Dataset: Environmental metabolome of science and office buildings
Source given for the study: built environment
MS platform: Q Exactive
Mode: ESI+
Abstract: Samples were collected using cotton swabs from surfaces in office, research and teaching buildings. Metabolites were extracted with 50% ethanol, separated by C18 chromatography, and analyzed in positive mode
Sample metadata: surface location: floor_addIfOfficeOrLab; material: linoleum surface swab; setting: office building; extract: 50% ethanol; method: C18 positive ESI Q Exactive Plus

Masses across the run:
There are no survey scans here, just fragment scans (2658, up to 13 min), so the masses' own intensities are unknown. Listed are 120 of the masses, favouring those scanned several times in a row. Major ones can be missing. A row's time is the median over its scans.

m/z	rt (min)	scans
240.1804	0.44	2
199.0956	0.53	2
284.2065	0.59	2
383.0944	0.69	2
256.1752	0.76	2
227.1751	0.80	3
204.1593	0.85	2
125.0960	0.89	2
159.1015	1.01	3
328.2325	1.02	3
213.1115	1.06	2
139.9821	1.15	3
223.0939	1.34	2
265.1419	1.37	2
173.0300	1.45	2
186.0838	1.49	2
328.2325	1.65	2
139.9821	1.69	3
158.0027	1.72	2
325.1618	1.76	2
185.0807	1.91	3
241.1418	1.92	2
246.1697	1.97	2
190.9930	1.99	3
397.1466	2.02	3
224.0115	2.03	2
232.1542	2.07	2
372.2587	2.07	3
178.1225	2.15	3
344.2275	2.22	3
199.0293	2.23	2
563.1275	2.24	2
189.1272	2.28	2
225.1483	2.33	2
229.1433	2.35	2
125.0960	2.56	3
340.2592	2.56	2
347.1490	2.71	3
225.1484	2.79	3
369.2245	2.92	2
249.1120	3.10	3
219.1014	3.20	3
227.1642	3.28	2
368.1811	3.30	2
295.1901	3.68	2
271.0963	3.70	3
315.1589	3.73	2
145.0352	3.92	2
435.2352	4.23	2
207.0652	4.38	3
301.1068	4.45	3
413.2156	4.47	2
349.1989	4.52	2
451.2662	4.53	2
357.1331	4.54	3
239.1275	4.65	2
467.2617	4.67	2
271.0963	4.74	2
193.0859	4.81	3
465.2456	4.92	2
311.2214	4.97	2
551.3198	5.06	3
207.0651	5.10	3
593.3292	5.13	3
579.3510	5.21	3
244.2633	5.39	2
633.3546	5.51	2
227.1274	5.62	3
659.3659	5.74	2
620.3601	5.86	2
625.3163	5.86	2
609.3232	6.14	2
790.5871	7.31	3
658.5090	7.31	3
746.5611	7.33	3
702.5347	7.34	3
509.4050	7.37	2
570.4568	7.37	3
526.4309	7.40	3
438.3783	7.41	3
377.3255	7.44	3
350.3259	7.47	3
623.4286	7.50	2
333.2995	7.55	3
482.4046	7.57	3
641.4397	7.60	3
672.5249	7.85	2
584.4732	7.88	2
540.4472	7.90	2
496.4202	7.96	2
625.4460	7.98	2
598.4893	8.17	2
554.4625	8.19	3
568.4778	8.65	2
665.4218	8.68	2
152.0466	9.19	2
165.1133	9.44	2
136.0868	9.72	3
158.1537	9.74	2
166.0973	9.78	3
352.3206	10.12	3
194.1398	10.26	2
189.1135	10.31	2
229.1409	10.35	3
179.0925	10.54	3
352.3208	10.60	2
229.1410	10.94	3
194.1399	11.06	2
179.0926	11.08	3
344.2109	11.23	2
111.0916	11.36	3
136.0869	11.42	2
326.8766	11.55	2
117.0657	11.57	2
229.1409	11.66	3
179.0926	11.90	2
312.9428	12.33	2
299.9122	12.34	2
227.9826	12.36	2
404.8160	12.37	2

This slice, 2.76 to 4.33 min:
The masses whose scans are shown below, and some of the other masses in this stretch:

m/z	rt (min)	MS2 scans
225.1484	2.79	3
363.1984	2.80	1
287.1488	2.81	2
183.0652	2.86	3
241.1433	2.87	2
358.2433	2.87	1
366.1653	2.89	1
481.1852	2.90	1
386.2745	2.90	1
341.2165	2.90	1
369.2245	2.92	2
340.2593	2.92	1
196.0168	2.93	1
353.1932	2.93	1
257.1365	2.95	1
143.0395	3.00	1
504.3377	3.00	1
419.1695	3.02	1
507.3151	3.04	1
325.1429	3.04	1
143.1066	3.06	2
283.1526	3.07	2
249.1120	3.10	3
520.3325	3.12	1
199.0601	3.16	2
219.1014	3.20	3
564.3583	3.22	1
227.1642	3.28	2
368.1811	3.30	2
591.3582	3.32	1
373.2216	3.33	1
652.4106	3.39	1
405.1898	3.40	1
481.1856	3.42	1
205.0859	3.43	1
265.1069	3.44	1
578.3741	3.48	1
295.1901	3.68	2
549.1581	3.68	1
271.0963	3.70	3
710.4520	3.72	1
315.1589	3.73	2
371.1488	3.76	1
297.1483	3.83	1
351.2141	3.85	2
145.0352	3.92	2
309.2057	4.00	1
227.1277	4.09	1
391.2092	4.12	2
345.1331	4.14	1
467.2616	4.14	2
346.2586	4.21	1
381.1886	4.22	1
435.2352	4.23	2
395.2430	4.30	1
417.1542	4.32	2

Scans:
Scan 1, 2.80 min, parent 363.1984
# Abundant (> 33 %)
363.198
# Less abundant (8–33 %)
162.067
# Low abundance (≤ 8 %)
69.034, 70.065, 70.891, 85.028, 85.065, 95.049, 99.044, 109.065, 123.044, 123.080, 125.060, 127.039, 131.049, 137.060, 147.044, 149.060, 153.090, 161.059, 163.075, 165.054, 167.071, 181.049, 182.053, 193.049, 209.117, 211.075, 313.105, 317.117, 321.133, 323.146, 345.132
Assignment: Small ions: 167.071 C9H11O3+, 137.060 C8H9O2+, 127.039 C6H7O3+, 125.060 C7H9O2+, 123.080 C8H11O+, 123.044 C7H7O2+, 109.065 C7H9O+, 99.044 C5H7O2+, 95.049 C6H7O+, 85.065 C5H9O+, 85.028 C4H5O2+, 70.065 C4H8N+, 69.034 C4H5O+. Commonly read as 70.065 (proline immonium), though other structures fit. No confident formula. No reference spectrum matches.

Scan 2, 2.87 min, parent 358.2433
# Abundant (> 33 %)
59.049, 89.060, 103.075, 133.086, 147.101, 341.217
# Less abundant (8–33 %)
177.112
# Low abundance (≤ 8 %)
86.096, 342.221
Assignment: Likely COCCOCCOCCOCCOCCOCCOCCO (C15H32O8, [M+NH4]+).
Peak formulas, by exact mass:
- 59.049 C3H7O+
- 89.060 C4H9O2+
- 103.075 C5H11O2+ (*CCOCCOC)
- 133.086 C6H13O3+
- 147.101 C7H15O3+ (*CCOCCOCCOC)
- 177.112 C8H17O4+
- 341.217 C15H33O8+ (loss of NH3)
Chance of each structure for C15H32O8 [M+NH4]+:
- 75% COCCOCCOCCOCCOCCOCCOCCO
- 25% something else

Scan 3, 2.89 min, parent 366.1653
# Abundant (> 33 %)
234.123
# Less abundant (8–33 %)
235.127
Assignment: Precursor loses C5H8O4 to 234.123. Candidate ion formulas, none certain: C17H24N3O6+ 0.52. The first would be C17H23N3O6 as [M+H]+. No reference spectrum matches.

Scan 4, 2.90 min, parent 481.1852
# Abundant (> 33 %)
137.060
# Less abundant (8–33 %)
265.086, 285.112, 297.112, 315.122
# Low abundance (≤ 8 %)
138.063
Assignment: Best ion formula, uncertain: C27H29O8+.
Peak formulas, by exact mass:
- 137.060 C8H9O2+
- 265.086 C17H13O3+
- 285.112 C17H17O4+
- 297.112 C18H17O4+
- 315.122 C18H19O5+

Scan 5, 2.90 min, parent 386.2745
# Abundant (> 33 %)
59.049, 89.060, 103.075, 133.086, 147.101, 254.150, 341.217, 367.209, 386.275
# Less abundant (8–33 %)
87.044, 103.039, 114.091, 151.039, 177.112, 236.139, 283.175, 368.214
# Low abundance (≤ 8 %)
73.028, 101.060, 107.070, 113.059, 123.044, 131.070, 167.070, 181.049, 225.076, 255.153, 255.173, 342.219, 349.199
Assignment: Best ion formula, uncertain: C17H40NO8+.
Peak formulas, by exact mass:
- 59.049 C3H7O+
- 73.028 C3H5O2+
- 87.044 C4H7O2+
- 89.060 C4H9O2+
- 101.060 C5H9O2+
- 103.039 C4H7O3+
- 103.075 C5H11O2+
- 107.070 C4H11O3+
- 113.059 C6H9O2+
- 123.044 C7H7O2+
- 131.070 C6H11O3+
- 133.086 C6H13O3+
- 147.101 C7H15O3+
- 151.039 C8H7O3+
- 167.070 C9H11O3+
- 177.112 C8H17O4+
- 283.175 C12H27O7+
- 341.217 C15H33O8+ (loss of C2H7N)
- 386.275 C17H40NO8+ precursor

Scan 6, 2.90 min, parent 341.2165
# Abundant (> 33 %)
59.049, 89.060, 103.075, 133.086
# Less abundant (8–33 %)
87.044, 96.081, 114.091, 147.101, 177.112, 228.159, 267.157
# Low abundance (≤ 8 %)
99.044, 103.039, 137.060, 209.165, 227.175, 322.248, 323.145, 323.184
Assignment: Appears at about the same time as scan 2, and the two masses fit one molecule, C15H32O8, as [M+NH4]+ there and [M+H]+ here. Tentatively COCCOCCOCCOCCOCCOCCOCCO (C15H32O8, [M+H]+).
Peak formulas, by exact mass:
- 59.049 C3H7O+
- 87.044 C4H7O2+
- 89.060 C4H9O2+
- 99.044 C5H7O2+
- 103.039 C4H7O3+
- 103.075 C5H11O2+
- 133.086 C6H13O3+
- 137.060 C8H9O2+
- 147.101 C7H15O3+
- 177.112 C8H17O4+
Chance of each structure for C15H32O8 [M+H]+:
- 62% COCCOCCOCCOCCOCCOCCOCCO
- 38% something else

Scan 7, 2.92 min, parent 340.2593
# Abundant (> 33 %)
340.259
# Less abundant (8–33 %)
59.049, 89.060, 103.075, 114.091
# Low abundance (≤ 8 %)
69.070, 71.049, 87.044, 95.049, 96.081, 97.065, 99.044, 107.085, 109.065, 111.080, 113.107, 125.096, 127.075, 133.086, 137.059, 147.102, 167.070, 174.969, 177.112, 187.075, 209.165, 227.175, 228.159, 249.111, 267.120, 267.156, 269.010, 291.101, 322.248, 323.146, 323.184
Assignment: [M+H]+ of C18H33N3O3; a weak lead is O=C1CCCCCNC(=O)CCCCCNC(=O)CCCCCN1 or something close to it.
Peak formulas, by exact mass:
- 59.049 C3H7O+
- 69.070 C5H9+
- 71.049 C4H7O+
- 87.044 C4H7O2+
- 95.049 C6H7O+
- 96.081 C6H10N+
- 97.065 C6H9O+
- 99.044 C5H7O2+
- 103.075 C5H11O2+
- 107.085 C8H11+
- 109.065 C7H9O+
- 111.080 C7H11O+
- 113.107 C6H13N2+
- 114.091 C6H12NO+
- 125.096 C8H13O+
- 127.075 C7H11O2+
- 137.059 C8H9O2+
- 147.102 C7H15O3+
- 167.070 C9H11O3+
- 187.075 C12H11O2+
- 209.165 C12H21N2O+
- 227.175 C12H23N2O2+
- 228.159 C12H22NO3+
- 322.248 C18H32N3O2+ (loss of H2O)
- 340.259 C18H34N3O3+ precursor
Chance of each structure:
- 32% O=C1CCCCCNC(=O)CCCCCNC(=O)CCCCCN1 as [M+H]+
- 7% 6-[6-(6-aminohexanoylamino)hexanoylamino]hexanoic acid, NCCCCCC(=O)NCCCCCC(=O)NCCCCCC(=O)O as [M+H-H2O]+
- 61% something else

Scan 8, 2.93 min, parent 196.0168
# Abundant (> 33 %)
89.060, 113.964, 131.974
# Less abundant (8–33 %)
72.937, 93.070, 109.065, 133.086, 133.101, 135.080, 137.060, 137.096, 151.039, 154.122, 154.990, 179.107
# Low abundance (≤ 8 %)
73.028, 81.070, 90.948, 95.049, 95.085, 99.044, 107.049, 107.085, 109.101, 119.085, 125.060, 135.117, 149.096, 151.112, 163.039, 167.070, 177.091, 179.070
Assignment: Likely iron adduct ion: FeC6H10N3O+.

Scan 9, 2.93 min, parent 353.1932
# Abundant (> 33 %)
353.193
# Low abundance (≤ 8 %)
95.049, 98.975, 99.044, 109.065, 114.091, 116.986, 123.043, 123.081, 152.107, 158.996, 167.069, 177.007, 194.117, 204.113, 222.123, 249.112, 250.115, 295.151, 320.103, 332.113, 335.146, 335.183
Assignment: Ion C17H30NaO6+, likely [M+Na]+ of C17H30O6; structure open.
Peak formulas, by exact mass:
- 95.049 C6H7O+
- 99.044 C5H7O2+
- 109.065 C7H9O+
- 123.043 C7H7O2+
- 123.081 C8H11O+
- 167.069 C9H11O3+
- 295.151 C14H24NaO5+ (loss of C3H6O)
- 335.183 C17H28NaO5+ (loss of H2O)
- 353.193 C17H30NaO6+ precursor

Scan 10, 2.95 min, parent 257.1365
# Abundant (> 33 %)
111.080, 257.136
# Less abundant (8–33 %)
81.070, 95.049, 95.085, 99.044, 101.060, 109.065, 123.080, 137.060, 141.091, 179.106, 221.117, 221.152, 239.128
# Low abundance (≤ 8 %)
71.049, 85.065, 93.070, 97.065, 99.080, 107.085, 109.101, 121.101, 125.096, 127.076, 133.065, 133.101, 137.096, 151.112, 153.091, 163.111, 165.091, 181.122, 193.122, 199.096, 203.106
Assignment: Best ion formula, uncertain: C11H22NaO5+. Another ion of the same compound would help confirm this.
Peak formulas, by exact mass:
- 71.049 C4H7O+
- 81.070 C6H9+
- 85.065 C5H9O+
- 93.070 C7H9+
- 95.049 C6H7O+
- 95.085 C7H11+
- 97.065 C6H9O+
- 99.044 C5H7O2+
- 99.080 C6H11O+
- 101.060 C5H9O2+
- 107.085 C8H11+
- 109.065 C7H9O+
- 109.101 C8H13+
- 111.080 C7H11O+
- 121.101 C9H13+
- 123.080 C8H11O+
- 125.096 C8H13O+
- 127.076 C7H11O2+
- 133.065 C9H9O+
- 133.101 C10H13+
- 137.060 C8H9O2+
- 137.096 C9H13O+
- 141.091 C8H13O2+
- 151.112 C10H15O+
- 153.091 C9H13O2+
- 163.111 C11H15O+
- 165.091 C10H13O2+
- 179.106 C11H15O2+
- 181.122 C11H17O2+
- 257.136 C11H22NaO5+ precursor

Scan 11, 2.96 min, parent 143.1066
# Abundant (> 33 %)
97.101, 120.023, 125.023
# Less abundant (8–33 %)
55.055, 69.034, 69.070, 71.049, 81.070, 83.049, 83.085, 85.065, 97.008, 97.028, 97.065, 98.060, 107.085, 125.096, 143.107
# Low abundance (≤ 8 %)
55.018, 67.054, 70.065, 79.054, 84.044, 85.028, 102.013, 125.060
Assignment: Composition C8H15O2+; not identified further. May be an in-source fragment.
Peak formulas, by exact mass:
- 55.018 C3H3O+ (loss of C5H12O)
- 55.055 C4H7+ (loss of C4H8O2)
- 67.054 C5H7+ (loss of C3H8O2)
- 69.034 C4H5O+ (loss of C4H10O)
- 69.070 C5H9+ (loss of C3H6O2)
- 71.049 C4H7O+ (loss of C4H8O)
- 79.054 C6H7+
- 81.070 C6H9+ (loss of C2H6O2)
- 83.049 C5H7O+ (loss of C3H8O)
- 83.085 C6H11+ (loss of C2H4O2)
- 85.028 C4H5O2+ (loss of C4H10)
- 85.065 C5H9O+ (loss of C3H6O)
- 97.065 C6H9O+ (loss of C2H6O)
- 97.101 C7H13+ (loss of CH2O2)
- 107.085 C8H11+ (loss of 2 H2O)
- 125.096 C8H13O+ (loss of H2O)
- 143.107 C8H15O2+ precursor

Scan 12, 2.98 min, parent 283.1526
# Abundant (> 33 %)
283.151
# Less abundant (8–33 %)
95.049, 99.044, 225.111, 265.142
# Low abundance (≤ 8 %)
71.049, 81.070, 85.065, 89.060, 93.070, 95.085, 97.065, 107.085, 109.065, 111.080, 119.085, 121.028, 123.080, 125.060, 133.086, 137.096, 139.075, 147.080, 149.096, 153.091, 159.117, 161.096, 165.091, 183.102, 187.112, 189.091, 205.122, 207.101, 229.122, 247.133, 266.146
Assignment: Precursor loses H2O to 265.142, 2 H2O to 247.133. Small ions: 159.117 C12H15+, 149.096 C10H13O+, 139.075 C8H11O2+, 137.096 C9H13O+, 133.086 C6H13O3+, 125.060 C7H9O2+, 123.080 C8H11O+, 119.085 C9H11+, 111.080 C7H11O+, 109.065 C7H9O+, 107.085 C8H11+, 99.044 C5H7O2+, 97.065 C6H9O+, 95.085 C7H11+, 95.049 C6H7O+, 93.070 C7H9+, 89.060 C4H9O2+, 85.065 C5H9O+, 81.070 C6H9+, 71.049 C4H7O+. Commonly read as 89.060 (polyethylene glycol unit), though other structures fit. No confident formula. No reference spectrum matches.

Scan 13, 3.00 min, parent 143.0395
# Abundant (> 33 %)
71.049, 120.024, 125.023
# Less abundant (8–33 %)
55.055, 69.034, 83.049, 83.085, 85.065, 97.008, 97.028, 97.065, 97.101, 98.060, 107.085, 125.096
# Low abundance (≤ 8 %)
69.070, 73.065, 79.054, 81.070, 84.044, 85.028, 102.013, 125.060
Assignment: Small ions: 98.060 C5H8NO+, 97.065 C6H9O+, 83.049 C5H7O+, 81.070 C6H9+, 79.054 C6H7+, 71.049 C4H7O+, 69.070 C5H9+, 69.034 C4H5O+. No confident formula. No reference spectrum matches.

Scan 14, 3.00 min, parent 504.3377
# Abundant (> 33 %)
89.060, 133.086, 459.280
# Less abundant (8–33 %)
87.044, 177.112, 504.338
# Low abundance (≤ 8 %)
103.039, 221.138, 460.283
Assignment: Tentatively CCOCCOCCOCCOCCOCCOCCOCCOCCOCCOCCO (C22H46O11, [M+NH4]+). Likely class: Organooxygen compounds.
Peak formulas, by exact mass:
- 87.044 C4H7O2+
- 89.060 C4H9O2+
- 103.039 C4H7O3+
- 133.086 C6H13O3+
- 177.112 C8H17O4+
- 221.138 C10H21O5+
- 459.280 C20H43O11+ (loss of C2H7N)
- 504.338 C22H50NO11+ precursor
Chance of each structure for C22H46O11 [M+NH4]+:
- 64% CCOCCOCCOCCOCCOCCOCCOCCOCCOCCOCCO
- 3% OCCOCCOCCOCCOCCCCOCCOCCOCCOCCOCCO
- 33% something else

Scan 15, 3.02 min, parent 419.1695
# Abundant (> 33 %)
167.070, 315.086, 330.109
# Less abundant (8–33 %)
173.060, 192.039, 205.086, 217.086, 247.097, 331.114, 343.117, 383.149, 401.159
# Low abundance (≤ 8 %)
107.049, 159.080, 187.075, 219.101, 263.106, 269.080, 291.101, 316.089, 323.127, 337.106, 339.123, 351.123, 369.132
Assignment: Likely syringaresinol, COc1cc(C2OCC3C(c4cc(OC)c(O)c(OC)c4)OCC23)cc(OC)c1O or a close isomer (C22H26O8, [M+H]+).
Peak formulas, by exact mass:
- 107.049 C7H7O+
- 159.080 C11H11O+
- 167.070 C9H11O3+
- 173.060 C11H9O2+
- 187.075 C12H11O2+
- 205.086 C12H13O3+
- 217.086 C13H13O3+
- 219.101 C13H15O3+
- 247.097 C14H15O4+
- 269.080 C16H13O4+
- 291.101 C19H15O3+
- 315.086 C17H15O6+
- 323.127 C20H19O4+
- 330.109 C18H18O6+•
- 337.106 C20H17O5+
- 339.123 C20H19O5+
- 343.117 C19H19O6+ (loss of C3H8O2)
- 351.123 C21H19O5+
- 369.132 C21H21O6+
- 383.149 C22H23O6+ (loss of 2 H2O)
- 401.159 C22H25O7+ (loss of H2O)
Chance of each structure for C22H26O8 [M+H]+:
- 43% syringaresinol, COc1cc(C2OCC3C(c4cc(OC)c(O)c(OC)c4)OCC23)cc(OC)c1O
- 57% something else

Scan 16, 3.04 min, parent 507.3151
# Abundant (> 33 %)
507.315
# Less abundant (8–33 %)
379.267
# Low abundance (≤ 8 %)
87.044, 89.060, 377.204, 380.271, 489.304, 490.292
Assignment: Ion C24H44N4NaO6+, likely [M+Na]+ of C24H44N4O6; structure open. A better scan would help confirm this.
Peak formulas, by exact mass:
- 87.044 C4H7O2+
- 377.204 C18H30N2NaO5+
- 379.267 C18H36N4NaO3+
- 489.304 C24H42N4NaO5+ (loss of H2O)
- 507.315 C24H44N4NaO6+ precursor

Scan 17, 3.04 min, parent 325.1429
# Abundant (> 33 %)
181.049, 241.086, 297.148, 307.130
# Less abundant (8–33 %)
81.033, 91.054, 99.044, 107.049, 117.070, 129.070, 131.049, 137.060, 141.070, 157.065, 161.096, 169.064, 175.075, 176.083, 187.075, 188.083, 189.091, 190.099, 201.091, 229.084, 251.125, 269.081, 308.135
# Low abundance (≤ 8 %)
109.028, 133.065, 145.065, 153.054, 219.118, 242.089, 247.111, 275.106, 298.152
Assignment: Ion C20H21O4+, likely [M+H]+ of C20H20O4; structure open.
Peak formulas, by exact mass:
- 81.033 C5H5O+
- 91.054 C7H7+
- 99.044 C5H7O2+
- 107.049 C7H7O+
- 109.028 C6H5O2+
- 117.070 C9H9+
- 129.070 C10H9+
- 131.049 C9H7O+
- 133.065 C9H9O+
- 137.060 C8H9O2+
- 141.070 C11H9+
- 145.065 C10H9O+
- 153.054 C8H9O3+
- 157.065 C11H9O+
- 161.096 C11H13O+
- 169.064 C12H9O+
- 175.075 C11H11O2+
- 181.049 C9H9O4+
- 187.075 C12H11O2+
- 188.083 C12H12O2+•
- 189.091 C12H13O2+
- 190.099 C12H14O2+•
- 201.091 C13H13O2+
- 241.086 C15H13O3+ (loss of C5H8O)
- 247.111 C18H15O+ (loss of C2H6O3)
- 269.081 C16H13O4+ (loss of C4H8)
- 275.106 C19H15O2+
- 297.148 C19H21O3+ (loss of CO)

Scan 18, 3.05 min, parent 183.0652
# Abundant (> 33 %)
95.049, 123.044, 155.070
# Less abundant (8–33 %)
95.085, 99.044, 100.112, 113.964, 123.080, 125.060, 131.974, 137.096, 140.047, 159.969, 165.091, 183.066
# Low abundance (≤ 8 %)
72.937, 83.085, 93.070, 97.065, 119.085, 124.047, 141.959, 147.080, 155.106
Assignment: [M+H]+ of C9H10O4; a weak lead is Syringaldehyde, COc1cc(C=O)cc(OC)c1O or something close to it.
Peak formulas, by exact mass:
- 83.085 C6H11+ (loss of C3O4)
- 93.070 C7H9+ (loss of C2H2O4)
- 95.049 C6H7O+ (loss of C3H4O3)
- 95.085 C7H11+ (loss of C2O4)
- 97.065 C6H9O+ (loss of C3H2O3)
- 99.044 C5H7O2+ (loss of C4H4O2)
- 123.044 C7H7O2+ (loss of C2H4O2)
- 125.060 C7H9O2+ (loss of C2H2O2)
- 140.047 C7H8O3+•
- 155.070 C8H11O3+ (loss of CO)
- 183.066 C9H11O4+ precursor
Chance of each structure for C9H10O4 [M+H]+:
- 19% Syringaldehyde, COc1cc(C=O)cc(OC)c1O
- 81% something else

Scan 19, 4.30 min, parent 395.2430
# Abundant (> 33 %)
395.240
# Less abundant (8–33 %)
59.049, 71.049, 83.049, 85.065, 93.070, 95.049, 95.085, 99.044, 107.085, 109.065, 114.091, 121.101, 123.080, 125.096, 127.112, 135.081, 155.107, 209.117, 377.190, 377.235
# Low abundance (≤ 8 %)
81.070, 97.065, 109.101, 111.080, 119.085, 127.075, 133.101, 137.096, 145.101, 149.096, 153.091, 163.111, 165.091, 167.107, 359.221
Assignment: Precursor loses 2 H2O to 359.221. Small ions: 167.107 C10H15O2+, 163.111 C11H15O+, 155.107 C9H15O2+, 153.091 C9H13O2+, 149.096 C10H13O+, 145.101 C11H13+, 137.096 C9H13O+, 135.081 C9H11O+, 133.101 C10H13+, 127.112 C8H15O+, 127.075 C7H11O2+, 125.096 C8H13O+, 123.080 C8H11O+, 121.101 C9H13+, 119.085 C9H11+, 114.091 C6H12NO+, 111.080 C7H11O+, 109.101 C8H13+, 109.065 C7H9O+, 107.085 C8H11+, 99.044 C5H7O2+, 97.065 C6H9O+, 95.085 C7H11+, 95.049 C6H7O+, 93.070 C7H9+, 85.065 C5H9O+, 83.049 C5H7O+, 81.070 C6H9+, 71.049 C4H7O+, 59.049 C3H7O+. No confident formula. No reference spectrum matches.

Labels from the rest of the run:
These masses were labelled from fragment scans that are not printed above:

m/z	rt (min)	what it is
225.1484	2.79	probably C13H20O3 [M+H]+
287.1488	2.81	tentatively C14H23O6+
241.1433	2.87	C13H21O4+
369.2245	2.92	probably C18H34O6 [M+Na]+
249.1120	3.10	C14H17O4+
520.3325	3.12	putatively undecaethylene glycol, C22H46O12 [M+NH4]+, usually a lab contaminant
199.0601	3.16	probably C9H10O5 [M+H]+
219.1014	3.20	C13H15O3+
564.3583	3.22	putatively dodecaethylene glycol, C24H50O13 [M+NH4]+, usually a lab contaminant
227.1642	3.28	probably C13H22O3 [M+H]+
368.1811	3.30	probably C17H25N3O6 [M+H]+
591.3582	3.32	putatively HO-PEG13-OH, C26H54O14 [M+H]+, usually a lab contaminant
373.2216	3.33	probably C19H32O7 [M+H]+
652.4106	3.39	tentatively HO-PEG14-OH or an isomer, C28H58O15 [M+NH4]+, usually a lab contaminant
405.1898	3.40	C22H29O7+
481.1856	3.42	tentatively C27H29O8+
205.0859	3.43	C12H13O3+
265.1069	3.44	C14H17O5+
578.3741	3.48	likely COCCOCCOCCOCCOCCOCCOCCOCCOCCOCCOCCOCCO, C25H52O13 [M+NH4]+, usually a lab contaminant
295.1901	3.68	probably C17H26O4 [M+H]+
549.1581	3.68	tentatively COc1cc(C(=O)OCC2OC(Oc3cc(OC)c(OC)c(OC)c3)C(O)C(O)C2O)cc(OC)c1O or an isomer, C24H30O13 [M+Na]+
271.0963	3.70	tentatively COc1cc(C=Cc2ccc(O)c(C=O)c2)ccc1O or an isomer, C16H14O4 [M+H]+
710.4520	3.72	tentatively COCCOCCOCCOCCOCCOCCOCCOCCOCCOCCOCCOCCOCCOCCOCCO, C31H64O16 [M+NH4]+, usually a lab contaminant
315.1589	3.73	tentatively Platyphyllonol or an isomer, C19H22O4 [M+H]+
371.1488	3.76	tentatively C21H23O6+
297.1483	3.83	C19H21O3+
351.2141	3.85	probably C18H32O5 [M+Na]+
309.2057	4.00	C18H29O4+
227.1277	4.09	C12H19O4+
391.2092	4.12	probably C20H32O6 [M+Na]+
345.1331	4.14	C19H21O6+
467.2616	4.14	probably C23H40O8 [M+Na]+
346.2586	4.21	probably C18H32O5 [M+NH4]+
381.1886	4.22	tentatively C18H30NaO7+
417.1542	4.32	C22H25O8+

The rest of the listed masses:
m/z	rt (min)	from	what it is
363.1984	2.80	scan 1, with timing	probably [M+Na]+ of the molecule that gives 358.2433 (likely COCCOCCOCCOCCOCCOCCOCCO), usually a lab contaminant
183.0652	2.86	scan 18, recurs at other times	tentatively Syringaldehyde or an isomer, C9H10O4 [M+H]+ (perhaps background, or a peak's tail)
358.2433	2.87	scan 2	likely COCCOCCOCCOCCOCCOCCOCCO, C15H32O8 [M+NH4]+, usually a lab contaminant
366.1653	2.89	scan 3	unlabelled
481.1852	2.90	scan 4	tentatively C27H29O8+
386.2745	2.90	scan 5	tentatively C17H40NO8+
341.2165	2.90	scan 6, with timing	probably [M+H]+ of the molecule that gives 358.2433 (likely COCCOCCOCCOCCOCCOCCOCCO), usually a lab contaminant
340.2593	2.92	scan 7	tentatively O=C1CCCCCNC(=O)CCCCCNC(=O)CCCCCN1 or an isomer, C18H33N3O3 [M+H]+, usually a lab contaminant
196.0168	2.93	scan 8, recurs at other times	probably an iron adduct ion (perhaps background, or a peak's tail)
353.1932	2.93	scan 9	probably C17H30O6 [M+Na]+
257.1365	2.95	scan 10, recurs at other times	tentatively C11H22NaO5+ (perhaps background, or a peak's tail)
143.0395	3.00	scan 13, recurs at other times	unlabelled (perhaps background, or a peak's tail)
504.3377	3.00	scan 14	tentatively CCOCCOCCOCCOCCOCCOCCOCCOCCOCCOCCO, C22H46O11 [M+NH4]+, usually a lab contaminant
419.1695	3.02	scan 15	likely syringaresinol or an isomer, C22H26O8 [M+H]+
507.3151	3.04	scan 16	probably C24H44N4O6 [M+Na]+
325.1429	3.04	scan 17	probably C20H20O4 [M+H]+
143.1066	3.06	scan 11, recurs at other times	C8H15O2+ (perhaps background, or a peak's tail)
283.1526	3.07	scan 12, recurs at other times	unlabelled (perhaps background, or a peak's tail)
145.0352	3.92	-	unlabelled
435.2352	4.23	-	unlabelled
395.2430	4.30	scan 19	unlabelled

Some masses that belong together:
- At 2.87 min, 3 masses probably come from one molecule, likely COCCOCCOCCOCCOCCOCCOCCO (C15H32O8), usually a lab contaminant: 358.2433 [M+NH4]+, 341.2165 [M+H]+ and 363.1984 [M+Na]+.